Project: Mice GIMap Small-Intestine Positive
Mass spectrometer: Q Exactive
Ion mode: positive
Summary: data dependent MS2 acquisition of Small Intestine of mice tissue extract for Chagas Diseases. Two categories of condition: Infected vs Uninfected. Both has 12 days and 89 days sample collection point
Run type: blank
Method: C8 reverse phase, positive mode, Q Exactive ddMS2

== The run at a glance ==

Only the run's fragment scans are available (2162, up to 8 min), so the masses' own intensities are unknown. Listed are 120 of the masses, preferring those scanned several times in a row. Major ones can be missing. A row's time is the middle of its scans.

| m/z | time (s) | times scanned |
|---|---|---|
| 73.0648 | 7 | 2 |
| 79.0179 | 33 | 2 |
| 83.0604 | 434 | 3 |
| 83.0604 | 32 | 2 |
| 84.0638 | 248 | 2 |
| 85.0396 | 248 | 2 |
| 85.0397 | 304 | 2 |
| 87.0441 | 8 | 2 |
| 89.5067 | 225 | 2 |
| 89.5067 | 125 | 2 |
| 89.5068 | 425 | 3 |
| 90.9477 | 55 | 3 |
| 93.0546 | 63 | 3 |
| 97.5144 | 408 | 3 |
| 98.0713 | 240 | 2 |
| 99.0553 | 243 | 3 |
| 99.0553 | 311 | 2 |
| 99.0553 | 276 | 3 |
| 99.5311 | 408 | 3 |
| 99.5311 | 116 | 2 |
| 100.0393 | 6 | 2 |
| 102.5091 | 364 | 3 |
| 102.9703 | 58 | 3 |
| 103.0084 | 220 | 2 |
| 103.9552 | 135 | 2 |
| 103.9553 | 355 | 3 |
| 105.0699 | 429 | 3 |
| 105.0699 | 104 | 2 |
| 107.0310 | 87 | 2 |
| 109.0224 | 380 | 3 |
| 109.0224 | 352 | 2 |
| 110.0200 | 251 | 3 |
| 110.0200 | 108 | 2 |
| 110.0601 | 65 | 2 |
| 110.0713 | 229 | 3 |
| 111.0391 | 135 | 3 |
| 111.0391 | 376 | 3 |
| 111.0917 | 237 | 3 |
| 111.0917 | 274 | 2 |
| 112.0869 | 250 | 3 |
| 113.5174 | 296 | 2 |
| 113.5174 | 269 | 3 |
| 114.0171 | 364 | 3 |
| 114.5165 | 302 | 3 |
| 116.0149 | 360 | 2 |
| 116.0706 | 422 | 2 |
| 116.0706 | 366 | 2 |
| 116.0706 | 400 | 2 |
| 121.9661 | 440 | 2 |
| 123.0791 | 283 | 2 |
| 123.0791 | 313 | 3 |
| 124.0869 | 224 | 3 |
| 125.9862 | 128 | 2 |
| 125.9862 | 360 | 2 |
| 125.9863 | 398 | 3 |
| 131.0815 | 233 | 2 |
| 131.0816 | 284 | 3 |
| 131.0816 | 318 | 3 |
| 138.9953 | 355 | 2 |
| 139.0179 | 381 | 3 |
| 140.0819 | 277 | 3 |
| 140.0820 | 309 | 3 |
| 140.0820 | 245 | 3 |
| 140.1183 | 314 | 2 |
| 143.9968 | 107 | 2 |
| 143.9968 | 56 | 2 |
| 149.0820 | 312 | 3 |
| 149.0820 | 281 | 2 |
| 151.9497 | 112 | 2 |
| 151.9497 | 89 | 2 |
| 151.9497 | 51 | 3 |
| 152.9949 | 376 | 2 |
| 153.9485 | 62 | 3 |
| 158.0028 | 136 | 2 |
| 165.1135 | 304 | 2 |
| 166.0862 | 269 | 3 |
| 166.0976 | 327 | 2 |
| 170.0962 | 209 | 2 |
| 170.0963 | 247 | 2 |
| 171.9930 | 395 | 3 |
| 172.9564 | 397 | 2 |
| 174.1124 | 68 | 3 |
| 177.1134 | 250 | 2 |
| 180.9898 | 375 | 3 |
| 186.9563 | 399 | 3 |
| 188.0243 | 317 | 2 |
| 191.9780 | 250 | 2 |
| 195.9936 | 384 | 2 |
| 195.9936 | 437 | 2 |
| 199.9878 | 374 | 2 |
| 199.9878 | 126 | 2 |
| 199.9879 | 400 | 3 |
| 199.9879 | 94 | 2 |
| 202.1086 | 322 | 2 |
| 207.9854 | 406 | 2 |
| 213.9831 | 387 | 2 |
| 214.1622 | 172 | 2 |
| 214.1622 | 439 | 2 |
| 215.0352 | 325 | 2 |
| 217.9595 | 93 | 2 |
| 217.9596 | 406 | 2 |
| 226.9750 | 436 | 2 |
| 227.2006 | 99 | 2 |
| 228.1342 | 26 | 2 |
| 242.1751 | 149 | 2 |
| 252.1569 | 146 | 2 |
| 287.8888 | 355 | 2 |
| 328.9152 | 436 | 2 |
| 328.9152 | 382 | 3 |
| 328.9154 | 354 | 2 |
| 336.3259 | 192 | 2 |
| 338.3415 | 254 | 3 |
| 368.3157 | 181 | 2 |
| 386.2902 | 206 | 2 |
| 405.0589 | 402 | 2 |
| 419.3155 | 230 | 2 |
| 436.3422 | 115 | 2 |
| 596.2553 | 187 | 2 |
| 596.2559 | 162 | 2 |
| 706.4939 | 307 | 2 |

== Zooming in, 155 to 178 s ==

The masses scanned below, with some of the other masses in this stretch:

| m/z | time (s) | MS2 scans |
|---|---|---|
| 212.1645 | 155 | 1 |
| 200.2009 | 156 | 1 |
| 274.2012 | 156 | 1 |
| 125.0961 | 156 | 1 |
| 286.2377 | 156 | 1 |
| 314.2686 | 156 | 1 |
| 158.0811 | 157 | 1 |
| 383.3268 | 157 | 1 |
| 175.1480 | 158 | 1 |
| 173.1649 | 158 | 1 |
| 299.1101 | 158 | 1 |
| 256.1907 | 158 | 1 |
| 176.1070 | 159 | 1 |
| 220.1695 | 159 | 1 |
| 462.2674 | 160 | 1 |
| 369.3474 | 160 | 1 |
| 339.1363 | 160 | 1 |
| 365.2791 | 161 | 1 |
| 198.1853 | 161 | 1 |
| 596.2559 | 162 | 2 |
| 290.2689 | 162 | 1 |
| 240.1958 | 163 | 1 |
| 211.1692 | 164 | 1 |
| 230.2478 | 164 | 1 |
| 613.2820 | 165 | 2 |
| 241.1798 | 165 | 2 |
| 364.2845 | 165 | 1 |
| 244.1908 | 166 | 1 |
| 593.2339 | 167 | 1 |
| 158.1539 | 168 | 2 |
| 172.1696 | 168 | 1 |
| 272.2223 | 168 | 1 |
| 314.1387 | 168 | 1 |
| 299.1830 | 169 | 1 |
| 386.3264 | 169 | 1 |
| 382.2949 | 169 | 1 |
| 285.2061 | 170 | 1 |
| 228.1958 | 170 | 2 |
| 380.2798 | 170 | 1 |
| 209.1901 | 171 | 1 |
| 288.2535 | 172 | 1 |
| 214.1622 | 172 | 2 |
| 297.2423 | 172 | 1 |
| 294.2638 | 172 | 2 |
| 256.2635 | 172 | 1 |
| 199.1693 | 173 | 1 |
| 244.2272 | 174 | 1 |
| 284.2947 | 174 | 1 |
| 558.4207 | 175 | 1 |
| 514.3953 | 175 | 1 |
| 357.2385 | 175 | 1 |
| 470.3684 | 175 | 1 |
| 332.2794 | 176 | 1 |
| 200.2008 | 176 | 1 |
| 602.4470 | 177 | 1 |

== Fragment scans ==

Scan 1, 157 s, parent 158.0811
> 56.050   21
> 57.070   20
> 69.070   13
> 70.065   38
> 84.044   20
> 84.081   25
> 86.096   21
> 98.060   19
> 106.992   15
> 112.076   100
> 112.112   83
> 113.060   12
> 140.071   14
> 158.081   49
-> Composition C7H12NO3+; not identified further.
Assigned peaks:
- 56.050 C3H6N+
- 57.070 C4H9+
- 69.070 C5H9+
- 70.065 C4H8N+
- 84.044 C4H6NO+
- 84.081 C5H10N+
- 86.096 C5H12N+
- 98.060 C5H8NO+
- 112.076 C6H10NO+
- 113.060 C6H9O2+
- 140.071 C7H10NO2+
- 158.081 precursor

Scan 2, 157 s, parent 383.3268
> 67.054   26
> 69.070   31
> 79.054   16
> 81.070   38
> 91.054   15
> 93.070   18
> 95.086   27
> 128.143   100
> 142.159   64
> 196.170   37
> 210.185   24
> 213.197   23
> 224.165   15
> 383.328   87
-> A weak lead: FA 20:2 amide of glycine, C22H39NO3, [M+NH4]+.
Assigned peaks:
- 67.054 C5H7+
- 69.070 C5H9+
- 79.054 C6H7+
- 81.070 C6H9+
- 91.054 C7H7+
- 93.070 C7H9+
- 95.086 C7H11+
- 128.143 C8H18N+
- 142.159 C9H20N+
- 196.170 C12H22NO+
- 210.185 C13H24NO+
- 213.197 C12H25N2O+
- 224.165 C13H22NO2+
- 383.328 precursor

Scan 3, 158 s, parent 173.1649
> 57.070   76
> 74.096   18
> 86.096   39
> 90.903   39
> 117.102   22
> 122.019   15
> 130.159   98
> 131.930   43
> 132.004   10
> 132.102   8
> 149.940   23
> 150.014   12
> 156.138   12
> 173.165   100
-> Likely formula C9H20N2O ([M+H]+, ion C9H21N2O+).
Structure candidates for C9H20N2O [M+H]+, most likely first:
- 19% 1,1-dibutylurea, CCCCN(CCCC)C(N)=O
- 81% none of these
Assigned peaks:
- 57.070 C4H9+
- 74.096 C4H12N+
- 86.096 C5H12N+
- 117.102 C5H13N2O+
- 130.159 C8H20N+
- 156.138 C9H18NO+
- 173.165 precursor

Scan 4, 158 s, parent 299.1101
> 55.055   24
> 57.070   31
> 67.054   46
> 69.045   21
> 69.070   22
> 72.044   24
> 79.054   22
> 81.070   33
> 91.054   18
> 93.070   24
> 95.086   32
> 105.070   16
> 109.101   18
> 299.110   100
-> Fragments with one fitting formula: 109.101 C8H13+, 105.070 C8H9+, 95.086 C7H11+, 93.070 C7H9+, 91.054 C7H7+, 81.070 C6H9+, 79.054 C6H7+, 72.044 C3H6NO+, 69.070 C5H9+, 69.045 C3H5N2+, 67.054 C5H7+, 57.070 C4H9+, 55.055 C4H7+. Possible markers: 91.054 (benzyl or tropylium). Ranked ion formulas (unconfirmed): C10H15N6O5+ 0.25. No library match.

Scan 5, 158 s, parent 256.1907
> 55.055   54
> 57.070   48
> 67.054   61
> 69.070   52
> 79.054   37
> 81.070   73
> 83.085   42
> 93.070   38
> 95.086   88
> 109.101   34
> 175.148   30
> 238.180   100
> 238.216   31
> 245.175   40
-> Composition C14H26NO3+; not identified further.
Assigned peaks:
- 55.055 C4H7+
- 57.070 C4H9+
- 67.054 C5H7+
- 69.070 C5H9+
- 79.054 C6H7+
- 81.070 C6H9+
- 83.085 C6H11+
- 93.070 C7H9+
- 95.086 C7H11+
- 109.101 C8H13+
- 175.148 C13H19+
- 238.180 C14H24NO2+

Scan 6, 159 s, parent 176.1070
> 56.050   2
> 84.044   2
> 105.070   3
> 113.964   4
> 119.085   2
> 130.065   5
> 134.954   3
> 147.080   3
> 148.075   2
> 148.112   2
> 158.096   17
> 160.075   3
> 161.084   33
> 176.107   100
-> Likely formula C11H13NO ([M+H]+, ion C11H14NO+).
Structure candidates for C11H13NO [M+H]+, most likely first:
- 14% P-Dimethylaminocinnamaldehyde, CN(C)c1ccc(C=CC=O)cc1
- 86% none of these
Assigned peaks:
- 56.050 C3H6N+
- 84.044 C4H6NO+
- 105.070 C8H9+
- 119.085 C9H11+
- 130.065 C9H8N+
- 147.080 C10H11O+
- 148.075 C9H10NO+
- 148.112 C10H14N+
- 158.096 C11H12N+
- 160.075 C10H10NO+
- 161.084 C10H11NO+•
- 176.107 precursor

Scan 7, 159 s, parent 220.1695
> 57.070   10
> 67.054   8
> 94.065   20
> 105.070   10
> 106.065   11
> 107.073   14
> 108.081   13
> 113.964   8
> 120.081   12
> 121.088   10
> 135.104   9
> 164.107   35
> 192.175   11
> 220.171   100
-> Likely formula C14H21NO ([M+H]+, ion C14H22NO+).
Assigned peaks:
- 57.070 C4H9+
- 67.054 C5H7+
- 94.065 C6H8N+
- 105.070 C8H9+
- 106.065 C7H8N+
- 107.073 C7H9N+•
- 108.081 C7H10N+
- 120.081 C8H10N+
- 121.088 C8H11N+•
- 135.104 C9H13N+•
- 164.107 C10H14NO+
- 192.175 C13H22N+
- 220.171 precursor

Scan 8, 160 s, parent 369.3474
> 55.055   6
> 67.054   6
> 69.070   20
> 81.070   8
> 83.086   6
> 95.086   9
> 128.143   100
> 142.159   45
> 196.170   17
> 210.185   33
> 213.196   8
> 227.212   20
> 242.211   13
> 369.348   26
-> Best ion formula, uncertain: C22H45N2O2+.
Assigned peaks:
- 55.055 C4H7+
- 67.054 C5H7+
- 69.070 C5H9+
- 81.070 C6H9+
- 83.086 C6H11+
- 95.086 C7H11+
- 128.143 C8H18N+
- 142.159 C9H20N+
- 196.170 C12H22NO+
- 210.185 C13H24NO+
- 213.196 C12H25N2O+
- 227.212 C13H27N2O+
- 242.211 C14H28NO2+
- 369.348 precursor

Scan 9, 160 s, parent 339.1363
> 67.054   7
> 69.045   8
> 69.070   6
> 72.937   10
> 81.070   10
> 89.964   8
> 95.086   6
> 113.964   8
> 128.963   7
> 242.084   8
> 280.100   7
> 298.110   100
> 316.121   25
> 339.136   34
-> Fragments with one fitting formula: 95.086 C7H11+, 81.070 C6H9+, 69.070 C5H9+, 69.045 C3H5N2+, 67.054 C5H7+. No formula scored well. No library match.

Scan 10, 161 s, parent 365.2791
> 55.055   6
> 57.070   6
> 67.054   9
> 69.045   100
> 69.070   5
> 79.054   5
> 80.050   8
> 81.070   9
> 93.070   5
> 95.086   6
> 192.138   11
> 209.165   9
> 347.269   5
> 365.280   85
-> Likely formula C21H36N2O3 ([M+H]+, ion C21H37N2O3+).
Assigned peaks:
- 55.055 C4H7+
- 57.070 C4H9+
- 67.054 C5H7+
- 69.045 C3H5N2+
- 69.070 C5H9+
- 79.054 C6H7+
- 80.050 C5H6N+
- 81.070 C6H9+
- 93.070 C7H9+
- 95.086 C7H11+
- 192.138 C12H18NO+
- 209.165 C12H21N2O+
- 347.269 C21H35N2O2+
- 365.280 precursor

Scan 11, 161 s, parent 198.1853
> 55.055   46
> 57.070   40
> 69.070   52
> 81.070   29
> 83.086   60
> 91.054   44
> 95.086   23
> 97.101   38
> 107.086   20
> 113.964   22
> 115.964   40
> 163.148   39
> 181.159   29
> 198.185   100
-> Composition C12H24NO+; not identified further.
Structure candidates for C12H25NO2 [M+H-H2O]+, most likely first:
- 7% 3-hydroxydodecanamide, CCCCCCCCCC(O)CC(N)=O
- 3% CCCCCCC(O)CCCCC(N)=O (in silico)
- 90% none of these
Assigned peaks:
- 55.055 C4H7+
- 57.070 C4H9+
- 69.070 C5H9+
- 81.070 C6H9+
- 83.086 C6H11+
- 91.054 C7H7+
- 95.086 C7H11+
- 97.101 C7H13+
- 107.086 C8H11+
- 163.148 C12H19+
- 181.159 C12H21O+
- 198.185 precursor

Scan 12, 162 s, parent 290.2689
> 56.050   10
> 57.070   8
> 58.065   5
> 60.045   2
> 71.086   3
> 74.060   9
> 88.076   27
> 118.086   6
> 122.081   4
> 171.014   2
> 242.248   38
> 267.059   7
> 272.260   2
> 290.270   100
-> Composition C16H36NO3+; not identified further. Likely class: Organonitrogen compounds.
Assigned peaks:
- 56.050 C3H6N+
- 57.070 C4H9+
- 58.065 C3H8N+
- 60.045 C2H6NO+
- 71.086 C5H11+
- 74.060 C3H8NO+
- 88.076 C4H10NO+
- 118.086 C5H12NO2+
- 122.081 C4H12NO3+
- 242.248 C15H32NO+
- 290.270 precursor

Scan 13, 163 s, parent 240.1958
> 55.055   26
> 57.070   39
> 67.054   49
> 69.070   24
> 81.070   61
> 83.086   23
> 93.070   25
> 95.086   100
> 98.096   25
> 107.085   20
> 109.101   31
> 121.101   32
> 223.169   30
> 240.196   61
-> Composition C14H26NO2+; not identified further.
Assigned peaks:
- 55.055 C4H7+
- 57.070 C4H9+
- 67.054 C5H7+
- 69.070 C5H9+
- 81.070 C6H9+
- 83.086 C6H11+
- 93.070 C7H9+
- 95.086 C7H11+
- 107.085 C8H11+
- 109.101 C8H13+
- 121.101 C9H13+
- 223.169 C14H23O2+
- 240.196 precursor

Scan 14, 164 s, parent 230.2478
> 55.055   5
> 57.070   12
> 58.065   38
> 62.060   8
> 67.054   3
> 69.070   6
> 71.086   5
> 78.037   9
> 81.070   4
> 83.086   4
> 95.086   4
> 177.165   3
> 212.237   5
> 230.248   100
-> Likely formula C14H31NO ([M+H]+, ion C14H32NO+).
Structure candidates for C14H31NO [M+H]+, most likely first:
- 14% N-ethyldodecan-1-amine oxide, CCCCCCCCCCCC[NH+]([O-])CC
- 86% none of these
Assigned peaks:
- 55.055 C4H7+
- 57.070 C4H9+
- 58.065 C3H8N+
- 62.060 C2H8NO+
- 67.054 C5H7+
- 69.070 C5H9+
- 71.086 C5H11+
- 81.070 C6H9+
- 83.086 C6H11+
- 95.086 C7H11+
- 212.237 C14H30N+
- 230.248 precursor

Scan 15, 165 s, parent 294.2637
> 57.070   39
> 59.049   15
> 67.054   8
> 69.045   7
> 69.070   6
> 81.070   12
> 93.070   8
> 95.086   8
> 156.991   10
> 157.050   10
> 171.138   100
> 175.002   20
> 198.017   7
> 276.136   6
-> Best ion formula, uncertain: C15H36NO4+. The call may need more than this one scan. Much of the strong signal is not assigned to this ion.

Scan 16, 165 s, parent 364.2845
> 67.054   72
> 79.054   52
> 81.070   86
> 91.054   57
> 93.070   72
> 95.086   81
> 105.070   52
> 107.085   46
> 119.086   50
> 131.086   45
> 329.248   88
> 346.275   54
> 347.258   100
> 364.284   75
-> Composition C22H38NO3+; not identified further.
Assigned peaks:
- 67.054 C5H7+
- 79.054 C6H7+
- 81.070 C6H9+
- 91.054 C7H7+
- 93.070 C7H9+
- 95.086 C7H11+
- 105.070 C8H9+
- 107.085 C8H11+
- 119.086 C9H11+
- 131.086 C10H11+
- 329.248 C22H33O2+
- 347.258 C22H35O3+
- 364.284 precursor

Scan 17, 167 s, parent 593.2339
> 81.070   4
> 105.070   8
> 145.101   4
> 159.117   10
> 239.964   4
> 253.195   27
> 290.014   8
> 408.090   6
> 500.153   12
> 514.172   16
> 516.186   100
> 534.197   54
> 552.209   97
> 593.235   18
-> Ranked ion formulas (unconfirmed): C28H37N2O12+ 0.83. If right, neutral C28H36N2O12, [M+H]+. Assuming C28H37N2O12+: peaks explained: 552.209 C26H34NO12+, 534.197 C26H32NO11+, 516.186 C26H30NO10+, 514.172 C26H28NO10+, 290.014 C9H8NO10+, 253.195 C19H25+, 159.117 C12H15+, 105.070 C8H9+, 81.070 C6H9+. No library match.

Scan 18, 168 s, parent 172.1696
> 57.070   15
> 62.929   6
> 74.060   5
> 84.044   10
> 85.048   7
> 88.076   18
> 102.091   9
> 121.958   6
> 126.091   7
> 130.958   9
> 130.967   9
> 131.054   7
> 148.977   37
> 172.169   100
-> Composition C10H22NO+; not identified further. This scan alone may not settle the call.

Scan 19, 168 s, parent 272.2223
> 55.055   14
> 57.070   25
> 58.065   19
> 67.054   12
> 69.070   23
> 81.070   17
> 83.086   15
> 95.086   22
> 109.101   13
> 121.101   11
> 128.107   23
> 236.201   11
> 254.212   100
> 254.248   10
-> Likely formula C15H29NO3 ([M+H]+, ion C15H30NO3+).
Structure candidates for C15H29NO3 [M+H]+, most likely first:
- 11% 15-amino-15-oxopentadecanoic acid, NC(=O)CCCCCCCCCCCCCC(=O)O (in silico)
- 6% N-Dodecanoyl-N-methylglycine, CCCCCCCCCCCC(=O)N(C)CC(=O)O
- 83% none of these
Assigned peaks:
- 55.055 C4H7+
- 57.070 C4H9+
- 58.065 C3H8N+
- 67.054 C5H7+
- 69.070 C5H9+
- 81.070 C6H9+
- 83.086 C6H11+
- 95.086 C7H11+
- 109.101 C8H13+
- 121.101 C9H13+
- 128.107 C7H14NO+
- 236.201 C15H26NO+
- 254.212 C15H28NO2+

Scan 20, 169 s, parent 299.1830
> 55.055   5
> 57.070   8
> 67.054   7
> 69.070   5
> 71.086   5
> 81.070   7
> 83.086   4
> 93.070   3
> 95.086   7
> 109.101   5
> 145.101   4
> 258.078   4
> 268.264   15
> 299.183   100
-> Fragments with one fitting formula: 145.101 C11H13+, 109.101 C8H13+, 95.086 C7H11+, 93.070 C7H9+, 83.086 C6H11+, 81.070 C6H9+, 71.086 C5H11+, 69.070 C5H9+, 67.054 C5H7+, 57.070 C4H9+, 55.055 C4H7+. No formula scored well. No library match.

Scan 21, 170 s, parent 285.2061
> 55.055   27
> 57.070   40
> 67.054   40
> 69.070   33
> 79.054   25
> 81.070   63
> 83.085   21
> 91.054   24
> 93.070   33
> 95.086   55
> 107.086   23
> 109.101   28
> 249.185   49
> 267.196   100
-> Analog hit: FA 18:2;O3 | [M+H-H2O]+ | delta -26.0157 | -C2H2. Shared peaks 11, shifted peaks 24. That gives C16H29O4+. The scaffold is a hypothesis.
Assigned peaks:
- 55.055 C4H7+
- 57.070 C4H9+
- 67.054 C5H7+
- 69.070 C5H9+
- 79.054 C6H7+
- 81.070 C6H9+
- 83.085 C6H11+
- 91.054 C7H7+
- 93.070 C7H9+
- 95.086 C7H11+
- 107.086 C8H11+
- 109.101 C8H13+
- 249.185 C16H25O2+
- 267.196 C16H27O3+

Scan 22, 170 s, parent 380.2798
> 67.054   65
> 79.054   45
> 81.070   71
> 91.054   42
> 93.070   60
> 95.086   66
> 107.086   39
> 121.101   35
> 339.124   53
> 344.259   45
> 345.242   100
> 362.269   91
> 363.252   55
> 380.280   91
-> Composition C22H38NO4+; not identified further.
Assigned peaks:
- 67.054 C5H7+
- 79.054 C6H7+
- 81.070 C6H9+
- 91.054 C7H7+
- 93.070 C7H9+
- 95.086 C7H11+
- 107.086 C8H11+
- 121.101 C9H13+
- 344.259 C22H34NO2+
- 345.242 C22H33O3+
- 362.269 C22H36NO3+
- 363.252 C22H35O4+
- 380.280 precursor

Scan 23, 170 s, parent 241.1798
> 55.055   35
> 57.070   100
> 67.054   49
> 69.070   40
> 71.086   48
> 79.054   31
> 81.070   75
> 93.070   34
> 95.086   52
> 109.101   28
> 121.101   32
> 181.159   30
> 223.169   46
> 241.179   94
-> Composition C14H25O3+; not identified further.
Structure candidates for C14H26O4 [M+H-H2O]+, most likely first:
- 18% Tetradecanedioic acid, O=C(O)CCCCCCCCCCCCC(=O)O
- 82% none of these
Assigned peaks:
- 55.055 C4H7+
- 57.070 C4H9+
- 67.054 C5H7+
- 69.070 C5H9+
- 71.086 C5H11+
- 79.054 C6H7+
- 81.070 C6H9+
- 93.070 C7H9+
- 95.086 C7H11+
- 109.101 C8H13+
- 121.101 C9H13+
- 181.159 C12H21O+
- 223.169 C14H23O2+
- 241.179 precursor

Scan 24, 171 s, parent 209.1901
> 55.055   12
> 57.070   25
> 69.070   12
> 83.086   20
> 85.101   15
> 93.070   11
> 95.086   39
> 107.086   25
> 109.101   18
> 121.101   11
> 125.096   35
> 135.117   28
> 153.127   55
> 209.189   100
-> Composition C14H25O+; not identified further.
Assigned peaks:
- 55.055 C4H7+
- 57.070 C4H9+
- 69.070 C5H9+
- 83.086 C6H11+
- 85.101 C6H13+
- 93.070 C7H9+
- 95.086 C7H11+
- 107.086 C8H11+
- 109.101 C8H13+
- 121.101 C9H13+
- 125.096 C8H13O+
- 135.117 C10H15+
- 153.127 C10H17O+
- 209.189 precursor

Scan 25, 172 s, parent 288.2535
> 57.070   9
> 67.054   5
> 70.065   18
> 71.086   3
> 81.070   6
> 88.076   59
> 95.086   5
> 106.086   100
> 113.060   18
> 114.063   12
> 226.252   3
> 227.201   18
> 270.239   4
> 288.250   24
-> Lauryl diethanolamide, C16H33NO3, [M+H]+, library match (level 2). SMILES CCCCCCCCCCCC(=O)N(CCO)CCO Chain isomers are possible.
Assigned peaks:
- 57.070 C4H9+
- 67.054 C5H7+
- 70.065 C4H8N+
- 71.086 C5H11+
- 81.070 C6H9+
- 88.076 C4H10NO+
- 95.086 C7H11+
- 106.086 C4H12NO2+
- 227.201 C14H27O2+

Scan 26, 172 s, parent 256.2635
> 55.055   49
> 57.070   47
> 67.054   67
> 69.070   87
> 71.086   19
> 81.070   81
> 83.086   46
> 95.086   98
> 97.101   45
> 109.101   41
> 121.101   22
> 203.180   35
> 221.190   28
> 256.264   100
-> Likely formula C16H33NO ([M+H]+, ion C16H34NO+).
Assigned peaks:
- 55.055 C4H7+
- 57.070 C4H9+
- 67.054 C5H7+
- 69.070 C5H9+
- 71.086 C5H11+
- 81.070 C6H9+
- 83.086 C6H11+
- 95.086 C7H11+
- 97.101 C7H13+
- 109.101 C8H13+
- 121.101 C9H13+
- 256.264 precursor

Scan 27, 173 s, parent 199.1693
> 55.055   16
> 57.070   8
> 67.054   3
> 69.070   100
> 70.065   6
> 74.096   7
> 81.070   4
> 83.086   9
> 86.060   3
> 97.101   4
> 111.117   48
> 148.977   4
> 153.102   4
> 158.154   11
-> Composition C12H23O2+; not identified further.
Assigned peaks:
- 55.055 C4H7+
- 57.070 C4H9+
- 69.070 C5H9+
- 83.086 C6H11+
- 111.117 C8H15+

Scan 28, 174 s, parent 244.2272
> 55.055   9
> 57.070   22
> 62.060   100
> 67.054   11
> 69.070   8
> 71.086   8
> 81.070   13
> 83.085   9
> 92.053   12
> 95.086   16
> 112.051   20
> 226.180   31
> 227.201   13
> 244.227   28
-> NAE 12:0, C14H29NO2, [M+H]+; N-acylethanolamine by its class-specific fragments.
Assigned peaks:
- 55.055 C4H7+
- 57.070 C4H9+
- 62.060 C2H8NO+
- 67.054 C5H7+
- 69.070 C5H9+
- 71.086 C5H11+
- 81.070 C6H9+
- 83.085 C6H11+
- 95.086 C7H11+
- 227.201 C14H27O2+
- 244.227 precursor

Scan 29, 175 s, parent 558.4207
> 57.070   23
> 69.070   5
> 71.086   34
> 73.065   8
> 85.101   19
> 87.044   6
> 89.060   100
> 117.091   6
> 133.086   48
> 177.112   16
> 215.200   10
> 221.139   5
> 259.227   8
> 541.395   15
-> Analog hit: Polidocanol | CCCCCCCCCCCCOCCOCCOCCOCCOCCOCCOCCOCCOCCO | [M+NH4]+ | delta -42.0470 | -C3H6. 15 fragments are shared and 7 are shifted. Formula C27H56O10, [M+NH4]+. Reads as C3H6 fewer (shorter chain).
Assigned peaks:
- 57.070 C4H9+
- 69.070 C5H9+
- 71.086 C5H11+
- 73.065 C4H9O+
- 85.101 C6H13+
- 87.044 C4H7O2+
- 89.060 C4H9O2+
- 117.091 C6H13O2+
- 133.086 C6H13O3+
- 177.112 C8H17O4+
- 215.200 C13H27O2+
- 221.139 C10H21O5+
- 259.227 C15H31O3+
- 541.395 C27H57O10+

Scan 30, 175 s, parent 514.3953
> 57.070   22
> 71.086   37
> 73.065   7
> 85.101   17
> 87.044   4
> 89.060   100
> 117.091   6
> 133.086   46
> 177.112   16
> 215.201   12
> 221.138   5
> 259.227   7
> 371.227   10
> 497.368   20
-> Likely formula C25H52O9 ([M+NH4]+, ion C25H56NO9+).
Structure candidates for C25H52O9 [M+NH4]+, most likely first:
- 46% CCCCCCCCCOCCOCCOCCOCCOCCOCCOCCOCCO
- 3% CC(C)CCCCCCOCCOCCOCCOCCOCCOCCOCCOCCO (in silico)
- 51% none of these
Assigned peaks:
- 57.070 C4H9+
- 71.086 C5H11+
- 73.065 C4H9O+
- 85.101 C6H13+
- 87.044 C4H7O2+
- 89.060 C4H9O2+
- 117.091 C6H13O2+
- 133.086 C6H13O3+
- 177.112 C8H17O4+
- 215.201 C13H27O2+
- 221.138 C10H21O5+
- 259.227 C15H31O3+
- 371.227 C16H35O9+
- 497.368 C25H53O9+

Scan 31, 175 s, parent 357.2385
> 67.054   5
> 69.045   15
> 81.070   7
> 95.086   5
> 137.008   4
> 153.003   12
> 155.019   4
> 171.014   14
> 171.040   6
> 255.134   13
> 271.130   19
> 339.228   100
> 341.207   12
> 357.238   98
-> Formula only (level 4): C18H32N2O5, [M+H]+.
Assigned peaks:
- 67.054 C5H7+
- 69.045 C3H5N2+
- 81.070 C6H9+
- 95.086 C7H11+
- 171.040 C6H7N2O4+
- 255.134 C12H19N2O4+
- 271.130 C12H19N2O5+
- 339.228 C18H31N2O4+
- 341.207 C17H29N2O5+
- 357.238 precursor

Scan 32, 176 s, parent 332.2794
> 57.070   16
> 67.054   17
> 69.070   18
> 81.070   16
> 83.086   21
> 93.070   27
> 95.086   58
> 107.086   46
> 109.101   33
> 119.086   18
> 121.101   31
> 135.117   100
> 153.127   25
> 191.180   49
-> Likely formula C18H34O4 ([M+NH4]+, ion C18H38NO4+).
Structure candidates for C18H34O4 [M+NH4]+, most likely first:
- 29% CC(C)CC(C)(C#CC(C)(CC(C)C)OCCO)OCCO
- 71% none of these
Assigned peaks:
- 57.070 C4H9+
- 67.054 C5H7+
- 69.070 C5H9+
- 81.070 C6H9+
- 83.086 C6H11+
- 93.070 C7H9+
- 95.086 C7H11+
- 107.086 C8H11+
- 109.101 C8H13+
- 119.086 C9H11+
- 121.101 C9H13+
- 135.117 C10H15+
- 153.127 C10H17O+

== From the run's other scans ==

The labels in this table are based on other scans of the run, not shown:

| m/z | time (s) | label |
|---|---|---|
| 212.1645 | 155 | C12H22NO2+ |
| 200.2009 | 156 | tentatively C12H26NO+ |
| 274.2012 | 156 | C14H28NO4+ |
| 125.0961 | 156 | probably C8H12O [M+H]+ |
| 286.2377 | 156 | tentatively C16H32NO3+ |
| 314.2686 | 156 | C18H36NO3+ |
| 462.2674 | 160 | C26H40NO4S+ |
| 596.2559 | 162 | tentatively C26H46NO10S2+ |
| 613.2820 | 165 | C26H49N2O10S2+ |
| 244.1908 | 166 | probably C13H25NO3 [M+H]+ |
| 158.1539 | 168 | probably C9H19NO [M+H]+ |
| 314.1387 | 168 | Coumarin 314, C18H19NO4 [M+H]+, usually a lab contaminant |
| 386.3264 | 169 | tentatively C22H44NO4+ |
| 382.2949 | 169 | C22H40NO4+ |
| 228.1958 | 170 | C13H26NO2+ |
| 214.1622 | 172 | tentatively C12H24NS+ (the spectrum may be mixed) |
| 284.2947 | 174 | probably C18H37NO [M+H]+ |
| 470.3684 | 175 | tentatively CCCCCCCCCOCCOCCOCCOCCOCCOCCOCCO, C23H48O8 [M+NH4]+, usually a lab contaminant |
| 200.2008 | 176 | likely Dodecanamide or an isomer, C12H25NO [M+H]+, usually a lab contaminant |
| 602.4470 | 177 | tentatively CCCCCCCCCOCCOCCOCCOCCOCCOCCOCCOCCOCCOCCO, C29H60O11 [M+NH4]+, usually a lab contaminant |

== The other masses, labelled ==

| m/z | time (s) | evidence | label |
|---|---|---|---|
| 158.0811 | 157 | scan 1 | C7H12NO3+ |
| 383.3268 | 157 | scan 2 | tentatively FA 20:2 amide of glycine, C22H39NO3 [M+NH4]+ |
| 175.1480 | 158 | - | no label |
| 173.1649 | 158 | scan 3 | probably C9H20N2O [M+H]+ |
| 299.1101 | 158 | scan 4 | no label |
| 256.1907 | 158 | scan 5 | C14H26NO3+ |
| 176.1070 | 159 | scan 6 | probably C11H13NO [M+H]+ |
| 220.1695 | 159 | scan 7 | probably C14H21NO [M+H]+ |
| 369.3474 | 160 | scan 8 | tentatively C22H45N2O2+ |
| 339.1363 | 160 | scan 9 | no label |
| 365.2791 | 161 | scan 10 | probably C21H36N2O3 [M+H]+ |
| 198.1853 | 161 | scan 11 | C12H24NO+ |
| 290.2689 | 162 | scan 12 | C16H36NO3+ |
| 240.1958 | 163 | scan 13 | C14H26NO2+ |
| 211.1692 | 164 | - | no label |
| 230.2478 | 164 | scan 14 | probably C14H31NO [M+H]+ |
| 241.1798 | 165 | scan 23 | C14H25O3+ |
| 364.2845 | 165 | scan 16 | C22H38NO3+ |
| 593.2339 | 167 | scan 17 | no label |
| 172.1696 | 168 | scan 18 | probably C10H22NO+ |
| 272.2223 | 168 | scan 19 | probably C15H29NO3 [M+H]+ |
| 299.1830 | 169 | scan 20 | no label |
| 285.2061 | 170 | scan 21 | C16H29O4+ |
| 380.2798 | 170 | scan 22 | C22H38NO4+ |
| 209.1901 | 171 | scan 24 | C14H25O+ |
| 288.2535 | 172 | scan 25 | putatively Lauryl diethanolamide or an isomer, C16H33NO3 [M+H]+, usually a lab contaminant |
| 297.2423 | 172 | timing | probably [M+H-H2O]+ of the molecule that gives 332.2794 (C18H34O4) |
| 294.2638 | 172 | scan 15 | tentatively C15H36NO4+ (the spectrum may be mixed), in a PEG-type series, so probably a contaminant |
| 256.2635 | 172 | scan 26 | probably C16H33NO [M+H]+ |
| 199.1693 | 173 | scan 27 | C12H23O2+ |
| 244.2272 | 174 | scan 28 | NAE 12:0, C14H29NO2 [M+H]+ |
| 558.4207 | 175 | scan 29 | probably C27H56O10 [M+NH4]+, in a PEG-type series, so probably a contaminant |
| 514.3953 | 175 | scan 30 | probably C25H52O9 [M+NH4]+, in a PEG-type series, so probably a contaminant |
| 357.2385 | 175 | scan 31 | probably C18H32N2O5 [M+H]+ |
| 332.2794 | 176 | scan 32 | probably C18H34O4 [M+NH4]+ |

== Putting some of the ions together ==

- At 176 s, 2 masses probably come from one molecule, C18H34O4: 332.2794 [M+NH4]+ and 297.2423 [M+H-H2O]+.